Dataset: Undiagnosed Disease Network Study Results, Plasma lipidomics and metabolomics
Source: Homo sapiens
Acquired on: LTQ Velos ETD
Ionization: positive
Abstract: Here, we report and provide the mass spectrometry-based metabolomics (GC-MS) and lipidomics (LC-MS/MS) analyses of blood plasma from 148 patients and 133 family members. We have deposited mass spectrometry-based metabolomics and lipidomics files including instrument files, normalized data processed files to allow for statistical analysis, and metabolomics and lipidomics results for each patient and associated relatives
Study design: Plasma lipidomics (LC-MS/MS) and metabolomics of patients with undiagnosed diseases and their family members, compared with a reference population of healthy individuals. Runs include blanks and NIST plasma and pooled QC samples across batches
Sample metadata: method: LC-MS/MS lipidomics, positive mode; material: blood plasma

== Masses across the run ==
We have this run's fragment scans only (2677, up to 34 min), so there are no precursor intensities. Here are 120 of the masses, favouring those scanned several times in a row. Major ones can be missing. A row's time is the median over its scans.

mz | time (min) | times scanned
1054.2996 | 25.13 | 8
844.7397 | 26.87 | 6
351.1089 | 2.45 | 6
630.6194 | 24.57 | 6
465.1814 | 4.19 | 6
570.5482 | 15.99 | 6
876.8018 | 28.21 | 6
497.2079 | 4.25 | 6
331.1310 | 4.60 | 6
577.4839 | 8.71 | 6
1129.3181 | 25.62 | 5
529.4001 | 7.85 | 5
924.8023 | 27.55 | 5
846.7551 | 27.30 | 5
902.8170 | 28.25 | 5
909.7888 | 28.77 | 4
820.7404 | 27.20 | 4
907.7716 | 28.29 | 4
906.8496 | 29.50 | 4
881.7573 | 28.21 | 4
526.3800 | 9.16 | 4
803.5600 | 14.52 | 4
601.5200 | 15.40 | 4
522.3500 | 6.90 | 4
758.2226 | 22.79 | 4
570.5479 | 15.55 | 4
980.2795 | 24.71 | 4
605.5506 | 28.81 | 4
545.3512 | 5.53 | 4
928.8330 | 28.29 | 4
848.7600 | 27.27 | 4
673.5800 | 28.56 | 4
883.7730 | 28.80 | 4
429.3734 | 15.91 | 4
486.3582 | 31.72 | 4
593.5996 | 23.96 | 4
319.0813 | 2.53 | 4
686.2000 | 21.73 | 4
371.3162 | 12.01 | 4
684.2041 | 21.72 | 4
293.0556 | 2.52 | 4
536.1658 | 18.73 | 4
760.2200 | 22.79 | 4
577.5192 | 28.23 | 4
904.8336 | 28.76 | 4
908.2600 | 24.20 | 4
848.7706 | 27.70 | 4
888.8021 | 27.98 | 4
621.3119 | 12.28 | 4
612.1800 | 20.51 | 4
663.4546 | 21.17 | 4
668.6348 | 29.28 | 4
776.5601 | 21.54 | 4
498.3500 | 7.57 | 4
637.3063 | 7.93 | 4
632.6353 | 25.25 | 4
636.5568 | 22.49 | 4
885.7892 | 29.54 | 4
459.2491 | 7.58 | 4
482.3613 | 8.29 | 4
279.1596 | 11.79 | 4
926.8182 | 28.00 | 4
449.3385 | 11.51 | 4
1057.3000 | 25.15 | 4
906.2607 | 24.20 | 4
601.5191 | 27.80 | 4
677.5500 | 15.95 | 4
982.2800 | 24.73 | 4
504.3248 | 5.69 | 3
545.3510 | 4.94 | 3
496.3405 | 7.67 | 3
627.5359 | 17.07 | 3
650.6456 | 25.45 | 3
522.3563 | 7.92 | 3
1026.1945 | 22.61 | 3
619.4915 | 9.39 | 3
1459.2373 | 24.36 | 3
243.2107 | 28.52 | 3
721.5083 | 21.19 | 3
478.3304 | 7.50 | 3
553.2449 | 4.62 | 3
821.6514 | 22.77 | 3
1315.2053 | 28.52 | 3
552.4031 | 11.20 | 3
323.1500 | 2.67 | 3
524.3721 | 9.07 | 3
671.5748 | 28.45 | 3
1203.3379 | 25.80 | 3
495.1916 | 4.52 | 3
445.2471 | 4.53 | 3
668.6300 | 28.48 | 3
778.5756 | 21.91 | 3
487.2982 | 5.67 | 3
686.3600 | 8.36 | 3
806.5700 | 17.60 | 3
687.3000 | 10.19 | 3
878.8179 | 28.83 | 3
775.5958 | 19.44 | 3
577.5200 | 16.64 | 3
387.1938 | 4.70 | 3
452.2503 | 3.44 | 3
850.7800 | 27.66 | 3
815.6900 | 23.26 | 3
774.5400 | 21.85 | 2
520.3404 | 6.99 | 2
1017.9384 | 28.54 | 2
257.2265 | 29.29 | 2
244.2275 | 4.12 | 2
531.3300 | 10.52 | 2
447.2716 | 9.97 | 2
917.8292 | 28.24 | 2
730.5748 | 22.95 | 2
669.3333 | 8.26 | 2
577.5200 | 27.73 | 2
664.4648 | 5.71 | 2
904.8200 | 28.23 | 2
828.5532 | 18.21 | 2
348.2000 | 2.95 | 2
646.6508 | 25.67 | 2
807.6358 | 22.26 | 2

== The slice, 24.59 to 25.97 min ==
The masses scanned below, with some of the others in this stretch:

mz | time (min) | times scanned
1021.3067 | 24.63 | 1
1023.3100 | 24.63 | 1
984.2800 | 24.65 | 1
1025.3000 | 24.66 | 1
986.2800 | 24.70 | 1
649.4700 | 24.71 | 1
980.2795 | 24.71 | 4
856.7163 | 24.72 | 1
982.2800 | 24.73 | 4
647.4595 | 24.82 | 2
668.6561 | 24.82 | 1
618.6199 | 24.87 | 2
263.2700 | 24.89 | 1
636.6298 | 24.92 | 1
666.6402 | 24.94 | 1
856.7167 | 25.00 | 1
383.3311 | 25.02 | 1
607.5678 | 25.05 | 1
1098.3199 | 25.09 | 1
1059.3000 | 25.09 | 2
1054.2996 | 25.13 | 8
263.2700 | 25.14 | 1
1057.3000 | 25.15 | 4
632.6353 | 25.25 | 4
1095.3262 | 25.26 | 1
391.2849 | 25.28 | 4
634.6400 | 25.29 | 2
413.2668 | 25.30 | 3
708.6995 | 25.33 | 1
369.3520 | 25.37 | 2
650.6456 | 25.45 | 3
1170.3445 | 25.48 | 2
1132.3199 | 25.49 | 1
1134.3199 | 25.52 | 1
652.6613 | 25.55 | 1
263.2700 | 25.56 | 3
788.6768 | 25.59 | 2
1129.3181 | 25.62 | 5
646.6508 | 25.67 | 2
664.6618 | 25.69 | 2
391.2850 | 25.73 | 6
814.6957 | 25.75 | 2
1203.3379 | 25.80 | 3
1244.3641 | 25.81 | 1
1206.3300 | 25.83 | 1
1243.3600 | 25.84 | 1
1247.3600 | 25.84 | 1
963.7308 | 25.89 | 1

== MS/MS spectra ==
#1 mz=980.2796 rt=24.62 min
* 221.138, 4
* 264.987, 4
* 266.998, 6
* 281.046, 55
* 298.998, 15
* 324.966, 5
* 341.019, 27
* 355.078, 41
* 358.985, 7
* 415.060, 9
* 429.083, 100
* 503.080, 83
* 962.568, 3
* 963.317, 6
Reads as siloxane background ion. This scan alone may not settle the call. (p = 0.93)

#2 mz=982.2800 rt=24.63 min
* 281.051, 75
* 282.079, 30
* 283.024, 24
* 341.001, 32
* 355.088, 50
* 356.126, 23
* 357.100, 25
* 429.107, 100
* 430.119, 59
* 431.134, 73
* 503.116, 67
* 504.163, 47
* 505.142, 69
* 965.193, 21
Ion formula probably C43H52NO25+. This scan alone may not settle the call. (p = 0.76).
Annotated peaks: 281.051 C9H13O10+; 341.001 C9H9O14+; 355.088 C12H19O12+; 356.126 C20H20O6+•; 357.100 C22H15NO4+•; 429.107 C21H19NO9+•; 430.119 C14H24NO14+; 431.134 C22H23O9+; 505.142 C17H29O17+

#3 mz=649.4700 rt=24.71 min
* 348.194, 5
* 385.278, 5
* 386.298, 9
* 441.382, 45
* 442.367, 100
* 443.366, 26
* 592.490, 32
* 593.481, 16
Ion formula probably C42H64O3P+. The selected precursor is its M+2 isotope peak.

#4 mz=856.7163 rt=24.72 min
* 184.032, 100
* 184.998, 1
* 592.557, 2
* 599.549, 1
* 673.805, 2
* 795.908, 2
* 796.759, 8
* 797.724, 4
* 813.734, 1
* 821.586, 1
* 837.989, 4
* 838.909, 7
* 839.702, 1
Ion formula probably C50H99NO7P+. This scan alone may not settle the call.

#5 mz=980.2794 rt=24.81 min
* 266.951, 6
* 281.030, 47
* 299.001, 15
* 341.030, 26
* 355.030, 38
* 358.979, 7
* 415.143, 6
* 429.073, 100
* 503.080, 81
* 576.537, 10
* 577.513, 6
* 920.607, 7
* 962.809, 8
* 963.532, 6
Reads as siloxane background ion. This scan alone may not settle the call. (p = 0.93)

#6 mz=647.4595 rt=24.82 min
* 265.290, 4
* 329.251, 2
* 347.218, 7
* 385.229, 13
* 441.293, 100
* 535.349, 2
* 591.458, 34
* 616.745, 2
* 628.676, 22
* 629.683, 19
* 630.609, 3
[M+H]+ of C42H63O3P; best candidate, uncertain: Irgafos 168, CC(C)(C)c1ccc(OP(Oc2ccc(C(C)(C)C)cc2C(C)(C)C)Oc2ccc(C(C)(C)C)cc2C(C)(C)C)c(C(C)(C)C)c1. (p = 0.66).
Possible structures for C42H63O3P [M+H]+ (probability): Irgafos 168, CC(C)(C)c1ccc(OP(Oc2ccc(C(C)(C)C)cc2C(C)(C)C)Oc2ccc(C(C)(C)C)cc2C(C)(C)C)c(C(C)(C)C)c1 (0.66); not listed (0.34)
Annotated peaks: 265.290 C19H37+

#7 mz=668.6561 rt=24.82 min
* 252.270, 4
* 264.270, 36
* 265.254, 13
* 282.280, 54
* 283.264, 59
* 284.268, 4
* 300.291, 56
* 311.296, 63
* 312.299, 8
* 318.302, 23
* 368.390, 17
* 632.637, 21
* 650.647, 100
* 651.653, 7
Probably Cer 42:0;O3, C42H85NO4, as [M+H]+. (p = 0.75).
Annotated peaks: 252.270 C17H34N+; 264.270 C18H34N+; 265.254 C18H33O+; 282.280 C18H36NO+; 283.264 C18H35O2+; 300.291 C18H38NO2+; 311.296 C20H39O2+; 318.302 C18H40NO3+; 368.390 C24H50NO+; 632.637 C42H82NO2+ (2 H2O lost); 650.647 C42H84NO3+ (H2O lost)

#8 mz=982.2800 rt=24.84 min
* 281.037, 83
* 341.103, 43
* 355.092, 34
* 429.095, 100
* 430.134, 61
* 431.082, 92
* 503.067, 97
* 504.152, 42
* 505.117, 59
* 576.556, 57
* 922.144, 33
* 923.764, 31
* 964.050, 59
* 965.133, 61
Ion formula probably C43H52NO25+. This scan alone may not settle the call. (p = 0.62).
Annotated peaks: 281.037 C8H11NO10+•; 341.103 C19H17O6+; 355.092 C15H17NO9+•; 430.134 C18H24NO11+; 431.082 C17H19O13+; 503.067 C19H19O16+; 504.152 C24H26NO11+; 505.117 C30H19NO7+•

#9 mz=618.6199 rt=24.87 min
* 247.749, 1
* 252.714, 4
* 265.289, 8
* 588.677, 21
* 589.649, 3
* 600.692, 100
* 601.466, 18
Reads as inorganic or metal-containing ion. This scan alone may not settle the call. (p = 0.78)

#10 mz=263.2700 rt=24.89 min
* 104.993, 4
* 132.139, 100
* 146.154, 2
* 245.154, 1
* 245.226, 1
Ion formula probably C14H35N2O2+. (p = 0.74).
Annotated peaks: 132.139 C7H18NO+ (C7H17NO lost)

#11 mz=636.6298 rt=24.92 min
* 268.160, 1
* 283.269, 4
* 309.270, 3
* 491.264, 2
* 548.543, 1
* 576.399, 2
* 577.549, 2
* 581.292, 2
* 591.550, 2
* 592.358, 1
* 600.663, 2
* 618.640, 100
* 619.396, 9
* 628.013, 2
The ion is C41H82NO3+. This scan alone may not settle the call. Much of the strong signal is not assigned to this ion.

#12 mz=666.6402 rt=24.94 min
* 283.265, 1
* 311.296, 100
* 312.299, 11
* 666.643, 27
Ion formula probably C42H84NO4+. (p = 0.64).
Annotated peaks: 311.296 C20H39O2+; 666.643 C42H84NO4+ (precursor)

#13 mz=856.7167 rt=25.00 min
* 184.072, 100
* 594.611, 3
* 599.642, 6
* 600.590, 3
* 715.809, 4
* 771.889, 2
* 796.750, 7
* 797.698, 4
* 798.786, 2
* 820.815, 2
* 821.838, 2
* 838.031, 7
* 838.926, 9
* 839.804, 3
Ion formula probably C50H99NO7P+. This scan alone may not settle the call.

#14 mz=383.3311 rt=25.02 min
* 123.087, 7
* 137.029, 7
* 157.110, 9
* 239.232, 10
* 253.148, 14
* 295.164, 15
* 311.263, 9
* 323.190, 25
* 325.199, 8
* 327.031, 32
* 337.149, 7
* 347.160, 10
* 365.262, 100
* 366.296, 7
Ion formula probably C27H43O+. This scan alone may not settle the call.

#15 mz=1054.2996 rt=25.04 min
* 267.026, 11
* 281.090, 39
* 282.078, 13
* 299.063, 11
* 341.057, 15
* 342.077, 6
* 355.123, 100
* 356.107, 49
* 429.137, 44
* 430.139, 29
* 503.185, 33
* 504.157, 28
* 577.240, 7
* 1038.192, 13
Reads as siloxane background ion. This scan alone may not settle the call. (p = 0.93)

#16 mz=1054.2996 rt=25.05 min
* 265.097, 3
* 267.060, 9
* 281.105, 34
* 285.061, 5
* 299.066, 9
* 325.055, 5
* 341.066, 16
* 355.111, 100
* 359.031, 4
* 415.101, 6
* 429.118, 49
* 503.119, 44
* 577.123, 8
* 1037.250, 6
Reads as siloxane background ion. This scan alone may not settle the call. (p = 0.93)

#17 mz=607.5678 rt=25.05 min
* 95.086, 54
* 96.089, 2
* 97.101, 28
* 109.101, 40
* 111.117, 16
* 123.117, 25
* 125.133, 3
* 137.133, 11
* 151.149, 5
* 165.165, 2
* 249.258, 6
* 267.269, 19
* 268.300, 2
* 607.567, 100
The ion is C39H75O4+. (p = 1.00). Likely class: Glycerolipids.
Annotated peaks: 95.086 C7H11+; 97.101 C7H13+; 109.101 C8H13+; 111.117 C8H15+; 123.117 C9H15+; 125.133 C9H17+; 137.133 C10H17+; 151.149 C11H19+; 165.165 C12H21+; 249.258 C18H33+; 267.269 C18H35O+; 607.567 C39H75O4+ (precursor)

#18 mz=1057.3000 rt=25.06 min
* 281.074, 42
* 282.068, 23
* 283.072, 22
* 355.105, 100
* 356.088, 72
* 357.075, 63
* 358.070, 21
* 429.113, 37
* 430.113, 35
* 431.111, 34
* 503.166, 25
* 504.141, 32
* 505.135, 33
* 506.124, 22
Reads as siloxane background ion. This scan alone may not settle the call. (p = 0.93)

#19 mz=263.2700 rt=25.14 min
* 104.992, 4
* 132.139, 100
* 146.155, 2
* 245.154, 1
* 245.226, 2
Ion formula probably C14H35N2O2+. (p = 0.74).
Annotated peaks: 132.139 C7H18NO+ (C7H17NO lost)

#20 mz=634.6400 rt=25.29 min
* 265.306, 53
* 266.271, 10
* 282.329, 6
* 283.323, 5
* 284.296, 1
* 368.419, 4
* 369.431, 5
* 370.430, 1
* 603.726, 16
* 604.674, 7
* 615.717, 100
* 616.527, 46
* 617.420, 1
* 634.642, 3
Ion formula probably C42H82NO2+. The selected precursor is its M+2 isotope peak.

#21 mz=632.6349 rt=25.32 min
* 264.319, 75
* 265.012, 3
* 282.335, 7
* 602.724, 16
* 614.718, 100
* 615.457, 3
Ion formula probably C42H82NO2+. This scan alone may not settle the call. Much of the strong signal is not assigned to this ion.

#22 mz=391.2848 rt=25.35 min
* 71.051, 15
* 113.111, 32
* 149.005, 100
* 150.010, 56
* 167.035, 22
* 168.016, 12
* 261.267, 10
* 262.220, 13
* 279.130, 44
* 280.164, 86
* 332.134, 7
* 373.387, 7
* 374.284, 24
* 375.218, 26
The ion is C24H39O4+. This scan alone may not settle the call. Much of the strong signal is not assigned to this ion.

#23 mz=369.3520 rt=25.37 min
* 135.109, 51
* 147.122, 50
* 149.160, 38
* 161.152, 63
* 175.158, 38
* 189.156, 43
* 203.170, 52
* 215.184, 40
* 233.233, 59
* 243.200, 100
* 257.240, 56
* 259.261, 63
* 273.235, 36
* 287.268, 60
The ion is C27H45+. This scan alone may not settle the call. Much of the strong signal is not assigned to this ion.

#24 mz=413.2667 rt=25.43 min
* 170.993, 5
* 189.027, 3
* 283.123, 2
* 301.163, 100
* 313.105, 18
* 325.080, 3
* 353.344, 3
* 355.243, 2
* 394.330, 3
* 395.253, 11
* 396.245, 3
The ion is C24H38NaO4+. This ion alone may not settle the call.

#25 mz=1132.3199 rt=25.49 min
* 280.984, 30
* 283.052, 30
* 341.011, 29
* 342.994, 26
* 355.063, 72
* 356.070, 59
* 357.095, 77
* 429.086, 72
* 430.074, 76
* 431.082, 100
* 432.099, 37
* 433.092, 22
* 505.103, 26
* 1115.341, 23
Reads as siloxane background ion. This scan alone may not settle the call. (p = 0.93)

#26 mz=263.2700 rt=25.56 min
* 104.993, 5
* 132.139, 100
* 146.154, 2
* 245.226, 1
Ion formula probably C14H35N2O2+. (p = 0.74).
Annotated peaks: 132.139 C7H18NO+ (C7H17NO lost)

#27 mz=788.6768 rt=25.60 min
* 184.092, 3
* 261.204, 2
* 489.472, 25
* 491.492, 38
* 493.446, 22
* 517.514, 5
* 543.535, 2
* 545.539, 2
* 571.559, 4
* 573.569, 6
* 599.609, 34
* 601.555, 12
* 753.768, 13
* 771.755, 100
Ion formula probably C49H90NO6+. This scan alone may not settle the call.

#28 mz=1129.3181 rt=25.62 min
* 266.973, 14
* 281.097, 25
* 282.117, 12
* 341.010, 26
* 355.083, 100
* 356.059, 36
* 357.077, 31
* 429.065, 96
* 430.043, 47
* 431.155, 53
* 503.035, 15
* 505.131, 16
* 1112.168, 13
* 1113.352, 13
Reads as siloxane background ion. This scan alone may not settle the call. (p = 0.93)

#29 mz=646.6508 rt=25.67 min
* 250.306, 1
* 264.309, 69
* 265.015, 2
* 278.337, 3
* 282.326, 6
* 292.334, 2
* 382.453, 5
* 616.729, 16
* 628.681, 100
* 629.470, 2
The ion is C43H84NO2+. This scan alone may not settle the call. Much of the strong signal is not assigned to this ion.

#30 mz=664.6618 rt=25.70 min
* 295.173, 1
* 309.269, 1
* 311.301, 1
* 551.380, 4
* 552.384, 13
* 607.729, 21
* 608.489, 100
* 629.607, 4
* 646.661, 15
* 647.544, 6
Ion formula probably C43H86NO3+. Much of the strong signal is not assigned to this ion.

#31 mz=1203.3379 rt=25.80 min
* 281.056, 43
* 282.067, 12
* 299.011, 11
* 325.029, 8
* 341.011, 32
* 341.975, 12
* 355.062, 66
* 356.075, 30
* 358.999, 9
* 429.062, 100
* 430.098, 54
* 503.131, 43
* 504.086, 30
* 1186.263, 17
Reads as siloxane background ion. This scan alone may not settle the call. (p = 0.93)

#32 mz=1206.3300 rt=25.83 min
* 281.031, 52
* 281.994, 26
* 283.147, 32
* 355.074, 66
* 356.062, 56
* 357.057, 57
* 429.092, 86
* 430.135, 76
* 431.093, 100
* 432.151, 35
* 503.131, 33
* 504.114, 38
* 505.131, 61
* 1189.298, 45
Reads as siloxane background ion. This scan alone may not settle the call. (p = 0.91)

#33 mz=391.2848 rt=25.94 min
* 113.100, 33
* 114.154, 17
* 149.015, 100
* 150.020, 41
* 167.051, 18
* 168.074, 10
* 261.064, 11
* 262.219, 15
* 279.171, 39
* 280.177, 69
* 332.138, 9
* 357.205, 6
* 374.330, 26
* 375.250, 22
The ion is C24H39O4+. This scan alone may not settle the call. Much of the strong signal is not assigned to this ion.

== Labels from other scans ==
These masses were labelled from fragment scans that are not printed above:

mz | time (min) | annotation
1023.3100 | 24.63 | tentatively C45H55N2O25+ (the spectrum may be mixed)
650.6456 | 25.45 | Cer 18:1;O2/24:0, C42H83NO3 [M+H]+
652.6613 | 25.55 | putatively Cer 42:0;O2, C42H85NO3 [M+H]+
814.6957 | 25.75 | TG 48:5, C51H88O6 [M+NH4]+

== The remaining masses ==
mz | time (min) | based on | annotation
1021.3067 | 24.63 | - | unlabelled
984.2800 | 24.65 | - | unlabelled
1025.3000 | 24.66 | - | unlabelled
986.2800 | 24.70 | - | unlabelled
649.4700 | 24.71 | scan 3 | perhaps an isotope peak of C42H64O3P+
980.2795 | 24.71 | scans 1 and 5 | probably a siloxane background ion
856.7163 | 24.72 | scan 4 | tentatively C50H99NO7P+
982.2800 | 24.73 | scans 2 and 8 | tentatively C43H52NO25+
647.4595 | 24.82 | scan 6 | tentatively Irgafos 168, C42H63O3P [M+H]+, usually a lab contaminant
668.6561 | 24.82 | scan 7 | likely Cer 42:0;O3, C42H85NO4 [M+H]+
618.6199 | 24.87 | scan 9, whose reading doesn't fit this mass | unlabelled
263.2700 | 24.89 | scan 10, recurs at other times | tentatively C14H35N2O2+ (perhaps background, or a peak's tail)
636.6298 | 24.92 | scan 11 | probably C41H82NO3+ (the spectrum may be mixed)
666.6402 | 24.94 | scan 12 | tentatively C42H84NO4+
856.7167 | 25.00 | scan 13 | tentatively C50H99NO7P+
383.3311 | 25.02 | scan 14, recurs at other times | tentatively C27H43O+ (perhaps background, or a peak's tail)
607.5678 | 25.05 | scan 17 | C39H75O4+
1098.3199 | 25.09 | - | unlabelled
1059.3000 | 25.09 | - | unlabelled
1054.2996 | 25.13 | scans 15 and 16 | probably a siloxane background ion
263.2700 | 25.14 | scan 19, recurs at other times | tentatively C14H35N2O2+ (perhaps background, or a peak's tail)
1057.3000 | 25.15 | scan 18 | probably a siloxane background ion
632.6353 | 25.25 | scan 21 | tentatively C42H82NO2+ (the spectrum may be mixed)
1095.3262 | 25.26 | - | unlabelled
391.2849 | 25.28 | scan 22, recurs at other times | probably C24H39O4+ (the spectrum may be mixed) (perhaps background, or a peak's tail)
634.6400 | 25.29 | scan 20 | perhaps an isotope peak of C42H82NO2+
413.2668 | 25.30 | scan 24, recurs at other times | probably C24H38NaO4+ (perhaps background, or a peak's tail)
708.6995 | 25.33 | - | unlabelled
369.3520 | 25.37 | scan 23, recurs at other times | probably C27H45+ (the spectrum may be mixed) (perhaps background, or a peak's tail)
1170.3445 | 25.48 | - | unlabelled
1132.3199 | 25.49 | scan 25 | probably a siloxane background ion
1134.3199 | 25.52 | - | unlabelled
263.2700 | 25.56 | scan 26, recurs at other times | tentatively C14H35N2O2+ (perhaps background, or a peak's tail)
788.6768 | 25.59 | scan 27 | tentatively C49H90NO6+
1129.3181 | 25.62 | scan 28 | probably a siloxane background ion
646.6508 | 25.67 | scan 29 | probably C43H84NO2+ (the spectrum may be mixed)
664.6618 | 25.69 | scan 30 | tentatively C43H86NO3+ (the spectrum may be mixed)
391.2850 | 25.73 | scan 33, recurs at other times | probably C24H39O4+ (the spectrum may be mixed) (perhaps background, or a peak's tail)
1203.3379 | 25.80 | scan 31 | probably a siloxane background ion
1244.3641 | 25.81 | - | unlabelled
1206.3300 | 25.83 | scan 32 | probably a siloxane background ion
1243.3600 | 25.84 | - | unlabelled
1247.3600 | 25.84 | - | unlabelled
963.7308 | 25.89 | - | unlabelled